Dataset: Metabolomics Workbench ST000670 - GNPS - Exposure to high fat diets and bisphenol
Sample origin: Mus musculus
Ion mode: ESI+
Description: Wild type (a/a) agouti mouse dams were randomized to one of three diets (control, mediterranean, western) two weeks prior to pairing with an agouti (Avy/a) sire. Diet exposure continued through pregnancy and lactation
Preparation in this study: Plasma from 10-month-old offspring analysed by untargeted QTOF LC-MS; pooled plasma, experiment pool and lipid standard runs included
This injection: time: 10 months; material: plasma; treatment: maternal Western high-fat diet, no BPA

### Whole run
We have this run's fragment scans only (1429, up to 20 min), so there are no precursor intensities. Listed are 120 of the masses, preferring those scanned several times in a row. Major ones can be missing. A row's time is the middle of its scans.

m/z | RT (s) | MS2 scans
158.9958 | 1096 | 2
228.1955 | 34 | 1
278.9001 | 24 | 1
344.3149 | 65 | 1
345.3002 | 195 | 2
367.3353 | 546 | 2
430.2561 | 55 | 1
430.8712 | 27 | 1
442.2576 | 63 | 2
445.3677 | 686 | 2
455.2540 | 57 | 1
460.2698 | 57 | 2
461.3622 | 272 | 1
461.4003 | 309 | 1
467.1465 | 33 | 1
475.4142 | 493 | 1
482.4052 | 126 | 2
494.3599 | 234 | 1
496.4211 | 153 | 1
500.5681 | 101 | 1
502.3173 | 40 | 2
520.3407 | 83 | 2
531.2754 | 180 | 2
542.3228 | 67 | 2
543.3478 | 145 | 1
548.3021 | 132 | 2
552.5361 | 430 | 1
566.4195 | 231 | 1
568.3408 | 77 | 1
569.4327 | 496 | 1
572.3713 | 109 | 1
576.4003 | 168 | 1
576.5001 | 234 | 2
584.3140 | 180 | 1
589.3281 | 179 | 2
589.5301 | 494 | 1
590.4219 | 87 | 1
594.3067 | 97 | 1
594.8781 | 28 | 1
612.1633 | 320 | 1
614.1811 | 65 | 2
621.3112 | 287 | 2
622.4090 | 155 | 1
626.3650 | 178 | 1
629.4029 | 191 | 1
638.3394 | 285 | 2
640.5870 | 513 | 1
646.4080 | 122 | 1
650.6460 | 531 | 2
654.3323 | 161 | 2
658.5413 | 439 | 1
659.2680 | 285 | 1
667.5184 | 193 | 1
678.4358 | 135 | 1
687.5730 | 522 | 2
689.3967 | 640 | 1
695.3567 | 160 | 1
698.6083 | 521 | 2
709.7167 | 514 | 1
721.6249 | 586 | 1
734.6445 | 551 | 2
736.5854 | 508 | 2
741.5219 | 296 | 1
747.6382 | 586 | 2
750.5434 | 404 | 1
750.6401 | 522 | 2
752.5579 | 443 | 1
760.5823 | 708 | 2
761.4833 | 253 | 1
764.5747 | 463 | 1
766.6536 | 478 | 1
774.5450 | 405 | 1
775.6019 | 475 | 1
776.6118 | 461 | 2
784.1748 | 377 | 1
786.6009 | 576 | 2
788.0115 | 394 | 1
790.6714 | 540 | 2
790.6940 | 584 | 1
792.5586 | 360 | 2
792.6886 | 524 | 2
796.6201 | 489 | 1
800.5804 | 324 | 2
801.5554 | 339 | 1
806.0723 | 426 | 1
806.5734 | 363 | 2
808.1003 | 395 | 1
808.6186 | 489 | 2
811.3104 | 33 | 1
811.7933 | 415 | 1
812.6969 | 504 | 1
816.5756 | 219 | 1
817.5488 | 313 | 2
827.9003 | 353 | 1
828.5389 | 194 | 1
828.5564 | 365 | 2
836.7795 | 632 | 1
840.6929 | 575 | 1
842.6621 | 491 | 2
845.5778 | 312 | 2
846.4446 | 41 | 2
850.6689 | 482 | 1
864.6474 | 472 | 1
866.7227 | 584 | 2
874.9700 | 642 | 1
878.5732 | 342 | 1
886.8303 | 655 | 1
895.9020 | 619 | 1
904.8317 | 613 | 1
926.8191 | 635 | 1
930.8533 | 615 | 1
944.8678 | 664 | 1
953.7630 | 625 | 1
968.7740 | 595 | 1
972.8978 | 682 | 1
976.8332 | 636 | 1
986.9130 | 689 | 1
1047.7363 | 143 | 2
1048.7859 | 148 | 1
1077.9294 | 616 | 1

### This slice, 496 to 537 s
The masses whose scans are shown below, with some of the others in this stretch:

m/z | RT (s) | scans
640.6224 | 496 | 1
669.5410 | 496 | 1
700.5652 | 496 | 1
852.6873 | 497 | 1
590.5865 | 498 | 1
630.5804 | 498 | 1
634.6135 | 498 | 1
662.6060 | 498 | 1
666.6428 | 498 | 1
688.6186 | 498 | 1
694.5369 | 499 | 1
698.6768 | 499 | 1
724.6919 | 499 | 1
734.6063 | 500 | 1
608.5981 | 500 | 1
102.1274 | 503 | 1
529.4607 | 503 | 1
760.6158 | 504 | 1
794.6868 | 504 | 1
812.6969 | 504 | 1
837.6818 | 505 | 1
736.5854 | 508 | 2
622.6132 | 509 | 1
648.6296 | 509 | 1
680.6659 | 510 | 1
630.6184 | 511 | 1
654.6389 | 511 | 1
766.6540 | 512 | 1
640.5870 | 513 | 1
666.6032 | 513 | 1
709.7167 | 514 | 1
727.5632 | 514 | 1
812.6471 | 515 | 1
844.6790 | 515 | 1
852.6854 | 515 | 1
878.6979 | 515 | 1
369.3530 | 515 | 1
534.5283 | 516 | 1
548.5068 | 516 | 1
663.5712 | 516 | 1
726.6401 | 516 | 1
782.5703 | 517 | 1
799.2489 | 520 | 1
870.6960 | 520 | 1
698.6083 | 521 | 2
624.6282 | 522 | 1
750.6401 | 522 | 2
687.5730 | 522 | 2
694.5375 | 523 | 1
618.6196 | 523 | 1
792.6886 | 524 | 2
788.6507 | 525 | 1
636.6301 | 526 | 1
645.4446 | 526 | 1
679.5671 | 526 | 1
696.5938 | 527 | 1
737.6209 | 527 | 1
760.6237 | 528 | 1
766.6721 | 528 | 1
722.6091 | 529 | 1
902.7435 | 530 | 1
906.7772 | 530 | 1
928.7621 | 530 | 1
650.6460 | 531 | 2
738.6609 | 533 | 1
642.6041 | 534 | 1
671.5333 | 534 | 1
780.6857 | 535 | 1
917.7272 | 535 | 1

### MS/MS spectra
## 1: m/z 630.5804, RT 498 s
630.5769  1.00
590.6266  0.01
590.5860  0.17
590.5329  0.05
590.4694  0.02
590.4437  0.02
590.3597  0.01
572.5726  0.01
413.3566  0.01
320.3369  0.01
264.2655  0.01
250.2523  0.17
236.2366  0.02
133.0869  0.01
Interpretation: Ion C39H77NNaO3+, likely [M+Na]+ of C39H77NO3; structure open. Class: Sphingolipids.
Assigned peaks:
  m/z 630.5769 C39H77NNaO3+ precursor
  m/z 572.5726 C37H75NNaO+ (loss of C2H2O2)
  m/z 264.2655 C16H35NNa+
  m/z 250.2523 C17H32N+
  m/z 236.2366 C16H30N+

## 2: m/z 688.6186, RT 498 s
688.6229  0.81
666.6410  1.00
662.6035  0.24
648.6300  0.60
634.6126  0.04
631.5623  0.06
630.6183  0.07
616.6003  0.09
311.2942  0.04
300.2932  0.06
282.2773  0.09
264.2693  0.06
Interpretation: The ion is C42H83NNaO4+. Another ion of the same compound would help confirm this.

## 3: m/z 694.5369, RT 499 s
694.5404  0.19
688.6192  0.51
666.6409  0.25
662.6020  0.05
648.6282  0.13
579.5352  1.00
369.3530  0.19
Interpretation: Reads as inorganic or metal-containing ion.

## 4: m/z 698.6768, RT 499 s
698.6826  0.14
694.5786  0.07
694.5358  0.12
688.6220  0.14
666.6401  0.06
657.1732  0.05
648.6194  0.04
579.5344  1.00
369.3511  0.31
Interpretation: Reads as inorganic or metal-containing ion.

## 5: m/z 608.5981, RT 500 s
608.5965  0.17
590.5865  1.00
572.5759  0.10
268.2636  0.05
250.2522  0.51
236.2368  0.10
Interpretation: Appears at about the same time as scan 1, and together they fit one molecule, C39H77NO3, as [M+Na]+ there and [M+H]+ here. The ion is then C39H78NO3+.
Assigned peaks:
  m/z 608.5965 C39H78NO3+ precursor
  m/z 590.5865 C39H76NO2+ (loss of H2O)
  m/z 572.5759 C39H74NO+ (loss of 2 H2O)
  m/z 268.2636 C17H34NO+
  m/z 250.2522 C17H32N+
  m/z 236.2368 C16H30N+

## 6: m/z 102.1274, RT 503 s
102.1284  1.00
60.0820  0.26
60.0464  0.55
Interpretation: Ion formula probably C6H16N+. This scan alone may not settle the call.

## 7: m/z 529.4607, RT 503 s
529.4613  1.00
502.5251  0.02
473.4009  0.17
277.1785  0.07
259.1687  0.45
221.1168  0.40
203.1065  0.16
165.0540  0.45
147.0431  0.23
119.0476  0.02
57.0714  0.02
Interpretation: Tentatively CCCCCCCCCCCCCCCCCCOC(=O)C=Cc1cc(C(C)(C)C)c(O)c(C(C)(C)C)c1 or a related isomer (C35H60O3, [M+H]+). Class: Fatty Acyls.
Assigned peaks:
  m/z 529.4613 C35H61O3+ precursor
  m/z 473.4009 C31H53O3+ (loss of C4H8)
  m/z 277.1785 C17H25O3+
  m/z 259.1687 C17H23O2+
  m/z 221.1168 C13H17O3+
  m/z 203.1065 C13H15O2+
  m/z 165.0540 C9H9O3+

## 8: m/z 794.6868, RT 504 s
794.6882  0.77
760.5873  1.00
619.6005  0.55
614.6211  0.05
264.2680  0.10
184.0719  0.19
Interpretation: Ion formula probably C48H92NO7+. This scan alone may not settle the call.

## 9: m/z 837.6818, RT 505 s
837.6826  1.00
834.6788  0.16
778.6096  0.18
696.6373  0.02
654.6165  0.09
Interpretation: Ion C47H95N2NaO6P+, likely [M+Na]+ of C47H95N2O6P; structure open.
Assigned peaks:
  m/z 837.6826 C47H95N2NaO6P+ precursor
  m/z 778.6096 C44H86NNaO6P+ (loss of C3H9N)
  m/z 696.6373 C41H88NNaO3P+

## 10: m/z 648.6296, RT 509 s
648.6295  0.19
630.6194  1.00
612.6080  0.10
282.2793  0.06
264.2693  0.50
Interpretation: Cer 18:1;O2/24:1, C42H81NO3, [M+H]+; ceramide by its class-specific fragments.
Assigned peaks:
  m/z 648.6295 C42H82NO3+ precursor
  m/z 630.6194 C42H80NO2+ (loss of H2O)
  m/z 612.6080 C42H78NO+ (loss of 2 H2O)
  m/z 282.2793 C18H36NO+
  m/z 264.2693 C18H34N+

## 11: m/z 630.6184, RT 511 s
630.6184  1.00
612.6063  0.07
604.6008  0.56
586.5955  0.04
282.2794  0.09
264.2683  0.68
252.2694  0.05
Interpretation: Appears at about the same time as scan 10, and the two masses fit one molecule, C42H81NO3, as [M+H]+ there and [M+H-H2O]+ here. That would make the ion C42H80NO2+.
Assigned peaks:
  m/z 630.6184 C42H80NO2+ precursor
  m/z 612.6063 C42H78NO+ (loss of H2O)
  m/z 604.6008 C40H78NO2+ (loss of C2H2)
  m/z 586.5955 C40H76NO+ (loss of C2H4O)
  m/z 282.2794 C18H36NO+
  m/z 264.2683 C18H34N+
  m/z 252.2694 C17H34N+

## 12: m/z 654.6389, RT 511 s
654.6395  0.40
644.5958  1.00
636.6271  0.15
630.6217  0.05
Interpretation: Ion formula probably C41H84NO4+. This scan alone may not settle the call. Much of the strong signal is not assigned to this ion.

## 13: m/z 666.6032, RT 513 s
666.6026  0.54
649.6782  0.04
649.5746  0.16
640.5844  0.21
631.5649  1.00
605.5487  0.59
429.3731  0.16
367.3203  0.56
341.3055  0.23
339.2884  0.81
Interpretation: The ion is C41H80NO5+. Class: Glycerolipids.
Assigned peaks:
  m/z 666.6026 C41H80NO5+ precursor
  m/z 649.5746 C41H77O5+ (loss of NH3)
  m/z 640.5844 C39H78NO5+ (loss of C2H2)
  m/z 631.5649 C41H75O4+ (loss of H2O + NH3)
  m/z 605.5487 C39H73O4+ (loss of C2H7NO)
  m/z 367.3203 C23H43O3+
  m/z 341.3055 C21H41O3+
  m/z 339.2884 C21H39O3+

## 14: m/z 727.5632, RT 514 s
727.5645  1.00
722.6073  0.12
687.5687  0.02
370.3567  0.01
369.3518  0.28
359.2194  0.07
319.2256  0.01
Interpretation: Probably CE 20:4;O2, C47H76O4, as [M+Na]+. Another ion of the same compound would help confirm this.
Assigned peaks:
  m/z 727.5645 C47H76NaO4+ precursor
  m/z 369.3518 C27H45+
  m/z 359.2194 C20H32NaO4+

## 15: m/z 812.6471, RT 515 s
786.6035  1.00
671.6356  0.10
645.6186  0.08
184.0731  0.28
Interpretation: Ion formula probably C47H89NO7P+. What was isolated is the M+2 isotope of that ion.

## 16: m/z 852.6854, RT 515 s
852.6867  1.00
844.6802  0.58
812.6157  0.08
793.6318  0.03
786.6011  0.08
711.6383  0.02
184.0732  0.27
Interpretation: Ion formula probably C50H95NO7P+.

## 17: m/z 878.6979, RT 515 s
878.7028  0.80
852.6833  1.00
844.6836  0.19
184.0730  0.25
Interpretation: Probably PC O-44:5, C52H96NO7P, as [M+H]+.
Assigned peaks:
  m/z 878.7028 C52H97NO7P+ precursor
  m/z 852.6833 C50H95NO7P+ (loss of C2H2)
  m/z 184.0730 C5H15NO4P+

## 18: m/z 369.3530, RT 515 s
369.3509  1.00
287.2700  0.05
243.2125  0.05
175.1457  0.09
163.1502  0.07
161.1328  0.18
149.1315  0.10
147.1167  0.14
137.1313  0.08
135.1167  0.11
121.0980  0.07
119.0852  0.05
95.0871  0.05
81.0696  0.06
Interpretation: The ion is C27H45+. This scan alone may not settle the call.

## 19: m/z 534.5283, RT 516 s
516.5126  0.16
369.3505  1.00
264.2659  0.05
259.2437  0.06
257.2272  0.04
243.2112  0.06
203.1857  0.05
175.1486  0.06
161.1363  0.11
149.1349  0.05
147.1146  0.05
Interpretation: Ion formula probably C35H68NO2+. This scan alone may not settle the call. Much of the strong signal is not assigned to this ion.

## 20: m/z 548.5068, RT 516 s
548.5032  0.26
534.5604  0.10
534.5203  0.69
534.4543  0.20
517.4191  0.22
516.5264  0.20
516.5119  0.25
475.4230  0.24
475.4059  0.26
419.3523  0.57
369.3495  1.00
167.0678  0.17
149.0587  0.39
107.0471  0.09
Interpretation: Ion formula probably C35H66NO3+. This scan alone may not settle the call. Much of the strong signal is not assigned to this ion.

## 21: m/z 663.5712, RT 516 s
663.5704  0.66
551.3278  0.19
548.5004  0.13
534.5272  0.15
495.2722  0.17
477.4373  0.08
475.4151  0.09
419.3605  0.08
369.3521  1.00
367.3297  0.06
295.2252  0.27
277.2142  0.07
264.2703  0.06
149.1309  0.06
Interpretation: Ion C45H75O3+, likely [M+H]+ of C45H74O3; structure open. Class: Steroids and steroid derivatives.
Assigned peaks:
  m/z 663.5704 C45H75O3+ precursor
  m/z 475.4151 C31H55O3+
  m/z 369.3521 C27H45+
  m/z 295.2252 C18H31O3+
Possible structures for C45H74O3 [M+H]+ (probability):
  CCCc1oc(CCCCCCCCC(=O)OC2CCC3(C)C(=CCC4C3CCC3(C)C(C(C)CCCC(C)C)CCC43)C2)c(C)c1C, p=9%
  CCCCc1cc(C)c(CCCCCCCCC(=O)OC2CCC3(C)C(=CCC4C3CCC3(C)C(C(C)CCCC(C)C)CCC43)C2)o1, p=5%
  CCCCCc1oc(CCCCCCC(=O)OC2CCC3(C)C(=CCC4C3CCC3(C)C(C(C)CCCC(C)C)CCC43)C2)c(C)c1C, p=5%
  something else, p=81%

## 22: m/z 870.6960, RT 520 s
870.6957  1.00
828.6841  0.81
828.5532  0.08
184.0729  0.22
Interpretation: Ion C50H97NO8P+, likely [M+H]+ of C50H96NO8P; structure open. Class: Glycerophospholipids.
Assigned peaks:
  m/z 870.6957 C50H97NO8P+ precursor
  m/z 828.6841 C48H95NO7P+ (loss of C2H2O)
  m/z 184.0729 C5H15NO4P+

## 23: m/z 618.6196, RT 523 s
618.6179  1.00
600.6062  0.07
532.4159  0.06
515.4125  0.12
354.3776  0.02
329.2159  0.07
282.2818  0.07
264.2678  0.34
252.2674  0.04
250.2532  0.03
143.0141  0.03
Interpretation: The ion is C41H80NO2+. Class: Sphingolipids.
Assigned peaks:
  m/z 618.6179 C41H80NO2+ precursor
  m/z 600.6062 C41H78NO+ (loss of H2O)
  m/z 264.2678 C18H34N+
  m/z 252.2674 C17H34N+
  m/z 250.2532 C17H32N+

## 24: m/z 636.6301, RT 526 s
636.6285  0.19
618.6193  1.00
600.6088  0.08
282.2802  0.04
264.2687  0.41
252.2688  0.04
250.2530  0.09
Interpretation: Cer 18:1;O2/23:0, C41H81NO3, [M+H]+; ceramide by its class-specific fragments. Double-bond positions are not determined.
Assigned peaks:
  m/z 636.6285 C41H82NO3+ precursor
  m/z 618.6193 C41H80NO2+ (loss of H2O)
  m/z 600.6088 C41H78NO+ (loss of 2 H2O)
  m/z 282.2802 C18H36NO+
  m/z 264.2687 C18H34N+
  m/z 252.2688 C17H34N+
  m/z 250.2530 C17H32N+

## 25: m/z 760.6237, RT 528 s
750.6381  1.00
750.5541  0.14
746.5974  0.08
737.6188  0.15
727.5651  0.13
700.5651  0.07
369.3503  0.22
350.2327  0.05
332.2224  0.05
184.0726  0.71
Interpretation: [M+H]+ of PC O-35:1, C43H86NO7P (rule-based lipid annotation).
Assigned peaks:
  m/z 700.5651 C40H79NO6P+ (loss of C3H8O)
  m/z 369.3503 C27H45+
  m/z 350.2327 C20H32NO4+
  m/z 332.2224 C20H30NO3+
  m/z 184.0726 C5H15NO4P+

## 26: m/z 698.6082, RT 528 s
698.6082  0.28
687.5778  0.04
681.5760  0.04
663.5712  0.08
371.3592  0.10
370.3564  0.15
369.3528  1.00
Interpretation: Ion C45H80NO4+, likely [M+NH4]+ of C45H76O4; structure open. Class: Steroids and steroid derivatives.
Assigned peaks:
  m/z 698.6082 C45H80NO4+ precursor
  m/z 663.5712 C45H75O3+ (loss of H2O + NH3)
  m/z 369.3528 C27H45+

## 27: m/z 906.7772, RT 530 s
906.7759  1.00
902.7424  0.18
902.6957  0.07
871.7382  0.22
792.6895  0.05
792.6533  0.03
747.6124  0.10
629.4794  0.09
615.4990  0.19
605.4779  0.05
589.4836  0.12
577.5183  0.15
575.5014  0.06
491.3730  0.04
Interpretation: The ion is C55H104NO8+. Class: Glycerolipids.
Assigned peaks:
  m/z 906.7759 C55H104NO8+ precursor
  m/z 871.7382 C55H99O7+ (loss of H2O + NH3)
  m/z 792.6895 C52H90NO4+
  m/z 747.6124 C46H83O7+
  m/z 605.4779 C37H65O6+
  m/z 589.4836 C37H65O5+
  m/z 577.5183 C37H69O4+
  m/z 575.5014 C37H67O4+
  m/z 491.3730 C30H51O5+

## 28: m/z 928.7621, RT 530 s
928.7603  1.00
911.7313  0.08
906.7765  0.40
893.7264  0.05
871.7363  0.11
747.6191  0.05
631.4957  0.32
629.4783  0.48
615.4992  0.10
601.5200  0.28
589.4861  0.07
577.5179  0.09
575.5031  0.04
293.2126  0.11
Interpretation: The ion is C55H103NNaO8+. Another ion of the same compound would help confirm this.
Assigned peaks:
  m/z 928.7603 C55H103NNaO8+ precursor
  m/z 911.7313 C55H100NaO8+ (loss of NH3)
  m/z 631.4957 C39H67O6+
  m/z 629.4783 C37H66NaO6+
  m/z 589.4861 C37H65O5+
  m/z 293.2126 C18H29O3+

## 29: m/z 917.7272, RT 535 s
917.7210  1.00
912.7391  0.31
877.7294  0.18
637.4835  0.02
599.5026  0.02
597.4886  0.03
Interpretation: The ion is C57H98NaO7+. Another ion of the same compound would help confirm this.

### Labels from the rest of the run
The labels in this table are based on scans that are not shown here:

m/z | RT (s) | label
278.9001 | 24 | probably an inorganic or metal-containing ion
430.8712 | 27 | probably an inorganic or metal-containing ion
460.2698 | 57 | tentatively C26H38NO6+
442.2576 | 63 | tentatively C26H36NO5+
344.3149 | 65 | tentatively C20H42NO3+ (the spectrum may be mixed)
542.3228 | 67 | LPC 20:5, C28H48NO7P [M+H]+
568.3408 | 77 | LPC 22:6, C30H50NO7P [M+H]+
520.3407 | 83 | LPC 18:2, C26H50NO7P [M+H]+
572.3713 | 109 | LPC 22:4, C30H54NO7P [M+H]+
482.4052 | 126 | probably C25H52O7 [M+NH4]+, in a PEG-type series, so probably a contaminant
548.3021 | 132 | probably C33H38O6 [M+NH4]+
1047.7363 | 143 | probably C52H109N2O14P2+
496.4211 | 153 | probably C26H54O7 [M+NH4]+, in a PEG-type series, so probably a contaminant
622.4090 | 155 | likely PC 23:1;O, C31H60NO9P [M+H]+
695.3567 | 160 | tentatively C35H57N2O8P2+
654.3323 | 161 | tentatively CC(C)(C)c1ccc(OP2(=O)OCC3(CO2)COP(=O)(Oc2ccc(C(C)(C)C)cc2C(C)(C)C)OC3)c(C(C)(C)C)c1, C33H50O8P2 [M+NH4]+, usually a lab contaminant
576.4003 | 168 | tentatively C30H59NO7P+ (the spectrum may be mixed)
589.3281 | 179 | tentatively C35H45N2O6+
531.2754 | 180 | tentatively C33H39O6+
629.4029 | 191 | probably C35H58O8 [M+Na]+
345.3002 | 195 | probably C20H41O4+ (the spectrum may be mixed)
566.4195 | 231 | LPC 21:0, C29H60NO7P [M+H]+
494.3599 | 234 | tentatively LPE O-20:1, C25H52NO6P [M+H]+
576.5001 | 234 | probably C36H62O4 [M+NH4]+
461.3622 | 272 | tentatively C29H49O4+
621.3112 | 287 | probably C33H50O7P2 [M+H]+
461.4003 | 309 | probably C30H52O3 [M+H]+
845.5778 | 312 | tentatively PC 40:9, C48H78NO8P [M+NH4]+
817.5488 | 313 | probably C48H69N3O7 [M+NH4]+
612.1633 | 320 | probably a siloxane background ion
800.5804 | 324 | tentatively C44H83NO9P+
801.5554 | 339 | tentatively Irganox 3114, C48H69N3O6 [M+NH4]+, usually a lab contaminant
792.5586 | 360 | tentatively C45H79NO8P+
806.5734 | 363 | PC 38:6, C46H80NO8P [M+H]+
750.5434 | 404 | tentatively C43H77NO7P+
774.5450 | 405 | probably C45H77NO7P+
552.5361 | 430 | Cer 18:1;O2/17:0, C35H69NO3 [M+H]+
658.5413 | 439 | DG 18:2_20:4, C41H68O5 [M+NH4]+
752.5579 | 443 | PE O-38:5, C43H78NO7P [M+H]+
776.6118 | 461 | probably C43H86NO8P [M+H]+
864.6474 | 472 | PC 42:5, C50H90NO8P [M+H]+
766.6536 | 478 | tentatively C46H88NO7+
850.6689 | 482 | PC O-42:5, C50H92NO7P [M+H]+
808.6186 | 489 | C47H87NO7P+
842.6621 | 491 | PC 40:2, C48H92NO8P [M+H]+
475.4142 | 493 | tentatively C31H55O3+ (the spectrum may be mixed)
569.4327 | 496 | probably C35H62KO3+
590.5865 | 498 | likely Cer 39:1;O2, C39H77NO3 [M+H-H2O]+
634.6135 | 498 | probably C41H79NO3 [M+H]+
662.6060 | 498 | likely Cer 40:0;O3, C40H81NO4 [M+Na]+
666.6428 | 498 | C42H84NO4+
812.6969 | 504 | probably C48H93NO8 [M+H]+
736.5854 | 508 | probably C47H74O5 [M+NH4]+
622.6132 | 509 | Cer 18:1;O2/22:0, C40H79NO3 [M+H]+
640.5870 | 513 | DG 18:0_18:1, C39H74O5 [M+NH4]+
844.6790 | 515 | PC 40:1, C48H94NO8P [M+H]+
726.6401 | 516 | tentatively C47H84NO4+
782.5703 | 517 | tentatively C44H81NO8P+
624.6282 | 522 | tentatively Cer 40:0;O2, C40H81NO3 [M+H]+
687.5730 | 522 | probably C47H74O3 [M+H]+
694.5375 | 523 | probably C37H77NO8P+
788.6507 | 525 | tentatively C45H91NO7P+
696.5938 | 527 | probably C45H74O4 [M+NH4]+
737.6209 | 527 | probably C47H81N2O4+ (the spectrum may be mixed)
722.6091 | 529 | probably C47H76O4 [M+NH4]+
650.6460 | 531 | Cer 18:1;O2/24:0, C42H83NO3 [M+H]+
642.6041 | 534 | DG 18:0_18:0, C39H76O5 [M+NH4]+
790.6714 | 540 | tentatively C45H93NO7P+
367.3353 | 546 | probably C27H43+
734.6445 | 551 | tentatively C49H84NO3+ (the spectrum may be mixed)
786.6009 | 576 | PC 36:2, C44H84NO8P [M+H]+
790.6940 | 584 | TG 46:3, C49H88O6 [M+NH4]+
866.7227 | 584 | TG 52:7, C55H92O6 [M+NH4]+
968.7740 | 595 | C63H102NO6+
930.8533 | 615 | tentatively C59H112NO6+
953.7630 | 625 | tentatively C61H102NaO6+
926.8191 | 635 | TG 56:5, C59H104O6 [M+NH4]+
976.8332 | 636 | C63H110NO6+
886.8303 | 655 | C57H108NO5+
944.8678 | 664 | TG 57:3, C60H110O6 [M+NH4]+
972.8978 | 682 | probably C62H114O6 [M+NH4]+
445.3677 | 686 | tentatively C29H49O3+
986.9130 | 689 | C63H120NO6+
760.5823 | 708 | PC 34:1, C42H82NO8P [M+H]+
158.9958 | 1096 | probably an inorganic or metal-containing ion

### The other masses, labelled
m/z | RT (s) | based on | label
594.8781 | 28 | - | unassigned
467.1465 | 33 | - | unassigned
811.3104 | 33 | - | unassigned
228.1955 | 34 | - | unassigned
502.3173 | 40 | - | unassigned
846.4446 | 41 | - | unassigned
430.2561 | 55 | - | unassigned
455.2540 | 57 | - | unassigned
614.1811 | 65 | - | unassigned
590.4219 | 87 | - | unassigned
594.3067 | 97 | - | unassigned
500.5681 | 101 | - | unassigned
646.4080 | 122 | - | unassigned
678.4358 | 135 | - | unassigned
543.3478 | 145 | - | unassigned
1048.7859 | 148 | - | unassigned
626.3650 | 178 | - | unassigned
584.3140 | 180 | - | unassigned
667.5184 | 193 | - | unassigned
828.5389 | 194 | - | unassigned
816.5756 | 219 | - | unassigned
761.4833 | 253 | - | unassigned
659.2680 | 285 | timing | probably [M+K]+ of the molecule that gives 621.3112 (C33H50O7P2)
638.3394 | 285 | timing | probably [M+NH4]+ of the molecule that gives 621.3112 (C33H50O7P2)
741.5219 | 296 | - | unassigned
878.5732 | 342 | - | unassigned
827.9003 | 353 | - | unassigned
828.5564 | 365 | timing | probably [M+Na]+ of the molecule that gives 806.5734 (PC 38:6)
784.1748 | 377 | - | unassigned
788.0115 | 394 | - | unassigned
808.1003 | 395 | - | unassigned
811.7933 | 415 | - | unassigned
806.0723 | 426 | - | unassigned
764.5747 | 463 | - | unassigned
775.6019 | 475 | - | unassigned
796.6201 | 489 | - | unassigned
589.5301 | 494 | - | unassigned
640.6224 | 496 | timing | probably [M+H]+ of the molecule that gives 662.6060 (likely Cer 40:0;O3)
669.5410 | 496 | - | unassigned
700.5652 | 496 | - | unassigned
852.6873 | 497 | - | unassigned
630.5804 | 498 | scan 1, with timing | probably [M+Na]+ of the molecule that gives 590.5865 (likely Cer 39:1;O2)
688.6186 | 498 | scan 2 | probably C42H83NNaO4+
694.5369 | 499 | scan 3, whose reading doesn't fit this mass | unassigned
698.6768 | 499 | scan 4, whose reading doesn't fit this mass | unassigned
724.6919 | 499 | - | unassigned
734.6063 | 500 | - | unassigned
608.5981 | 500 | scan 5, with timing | probably [M+H]+ of the molecule that gives 590.5865 (likely Cer 39:1;O2)
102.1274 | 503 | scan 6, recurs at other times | tentatively C6H16N+ (perhaps background, or a peak's tail)
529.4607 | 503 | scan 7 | tentatively CCCCCCCCCCCCCCCCCCOC(=O)C=Cc1cc(C(C)(C)C)c(O)c(C(C)(C)C)c1 or an isomer, C35H60O3 [M+H]+, usually a lab contaminant
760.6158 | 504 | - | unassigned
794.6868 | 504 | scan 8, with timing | probably [M+H-H2O]+ of the molecule that gives 812.6969 (C48H93NO8)
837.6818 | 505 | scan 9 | probably C47H95N2O6P [M+Na]+
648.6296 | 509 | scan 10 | Cer 18:1;O2/24:1, C42H81NO3 [M+H]+
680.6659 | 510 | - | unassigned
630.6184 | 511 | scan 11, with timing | probably [M+H-H2O]+ of the molecule that gives 648.6296 (Cer 18:1;O2/24:1)
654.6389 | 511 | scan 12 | tentatively C41H84NO4+ (the spectrum may be mixed)
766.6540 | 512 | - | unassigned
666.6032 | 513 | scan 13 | C41H80NO5+
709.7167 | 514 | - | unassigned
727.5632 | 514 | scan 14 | likely CE 20:4;O2, C47H76O4 [M+Na]+
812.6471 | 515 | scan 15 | perhaps an isotope peak of C47H89NO7P+
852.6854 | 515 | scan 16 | tentatively C50H95NO7P+
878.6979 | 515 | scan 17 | likely PC O-44:5, C52H96NO7P [M+H]+
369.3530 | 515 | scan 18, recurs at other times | probably C27H45+ (perhaps background, or a peak's tail)
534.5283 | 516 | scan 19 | tentatively C35H68NO2+ (the spectrum may be mixed)
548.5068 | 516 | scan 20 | tentatively C35H66NO3+ (the spectrum may be mixed)
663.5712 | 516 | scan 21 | probably C45H74O3 [M+H]+
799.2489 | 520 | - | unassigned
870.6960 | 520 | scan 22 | probably C50H96NO8P [M+H]+
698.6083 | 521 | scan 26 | probably C45H76O4 [M+NH4]+
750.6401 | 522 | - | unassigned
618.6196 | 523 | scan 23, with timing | probably [M+H-H2O]+ of the molecule that gives 636.6301 (Cer 18:1;O2/23:0)
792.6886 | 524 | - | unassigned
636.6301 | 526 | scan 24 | Cer 18:1;O2/23:0, C41H81NO3 [M+H]+
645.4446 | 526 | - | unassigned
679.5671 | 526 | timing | probably [M+H]+ of the molecule that gives 696.5938 (C45H74O4)
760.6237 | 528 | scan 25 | PC O-35:1, C43H86NO7P [M+H]+
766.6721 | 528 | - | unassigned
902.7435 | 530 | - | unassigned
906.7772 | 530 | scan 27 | C55H104NO8+
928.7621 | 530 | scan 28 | probably C55H103NNaO8+
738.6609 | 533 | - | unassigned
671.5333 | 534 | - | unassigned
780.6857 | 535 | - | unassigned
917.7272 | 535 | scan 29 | probably C57H98NaO7+
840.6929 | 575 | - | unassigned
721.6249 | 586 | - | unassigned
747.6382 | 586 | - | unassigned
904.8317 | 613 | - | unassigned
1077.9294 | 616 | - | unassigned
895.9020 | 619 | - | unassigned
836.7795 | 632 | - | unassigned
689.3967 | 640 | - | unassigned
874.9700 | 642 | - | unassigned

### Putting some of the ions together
- At 287 s, 3 masses probably come from one molecule, C33H50O7P2: 621.3112 [M+H]+, 638.3394 [M+NH4]+ and 659.2680 [M+K]+.
- At 363 s, 2 masses probably come from one molecule, PC 38:6 (C46H80NO8P): 806.5734 [M+H]+ and 828.5564 [M+Na]+.
- At 498 s, 3 masses probably come from one molecule, likely Cer 39:1;O2 (C39H77NO3): 590.5865 [M+H-H2O]+, 608.5981 [M+H]+ and 630.5804 [M+Na]+.
- At 498 s, 2 masses probably come from one molecule, likely Cer 40:0;O3 (C40H81NO4): 662.6060 [M+Na]+ and 640.6224 [M+H]+.
- At 504 s, 2 masses probably come from one molecule, C48H93NO8: 812.6969 [M+H]+ and 794.6868 [M+H-H2O]+.
- At 509 s, 2 masses probably come from one molecule, Cer 18:1;O2/24:1 (C42H81NO3): 648.6296 [M+H]+ and 630.6184 [M+H-H2O]+.
- At 526 s, 2 masses probably come from one molecule, Cer 18:1;O2/23:0 (C41H81NO3): 636.6301 [M+H]+ and 618.6196 [M+H-H2O]+.
- At 527 s, 2 masses probably come from one molecule, C45H74O4: 696.5938 [M+NH4]+ and 679.5671 [M+H]+.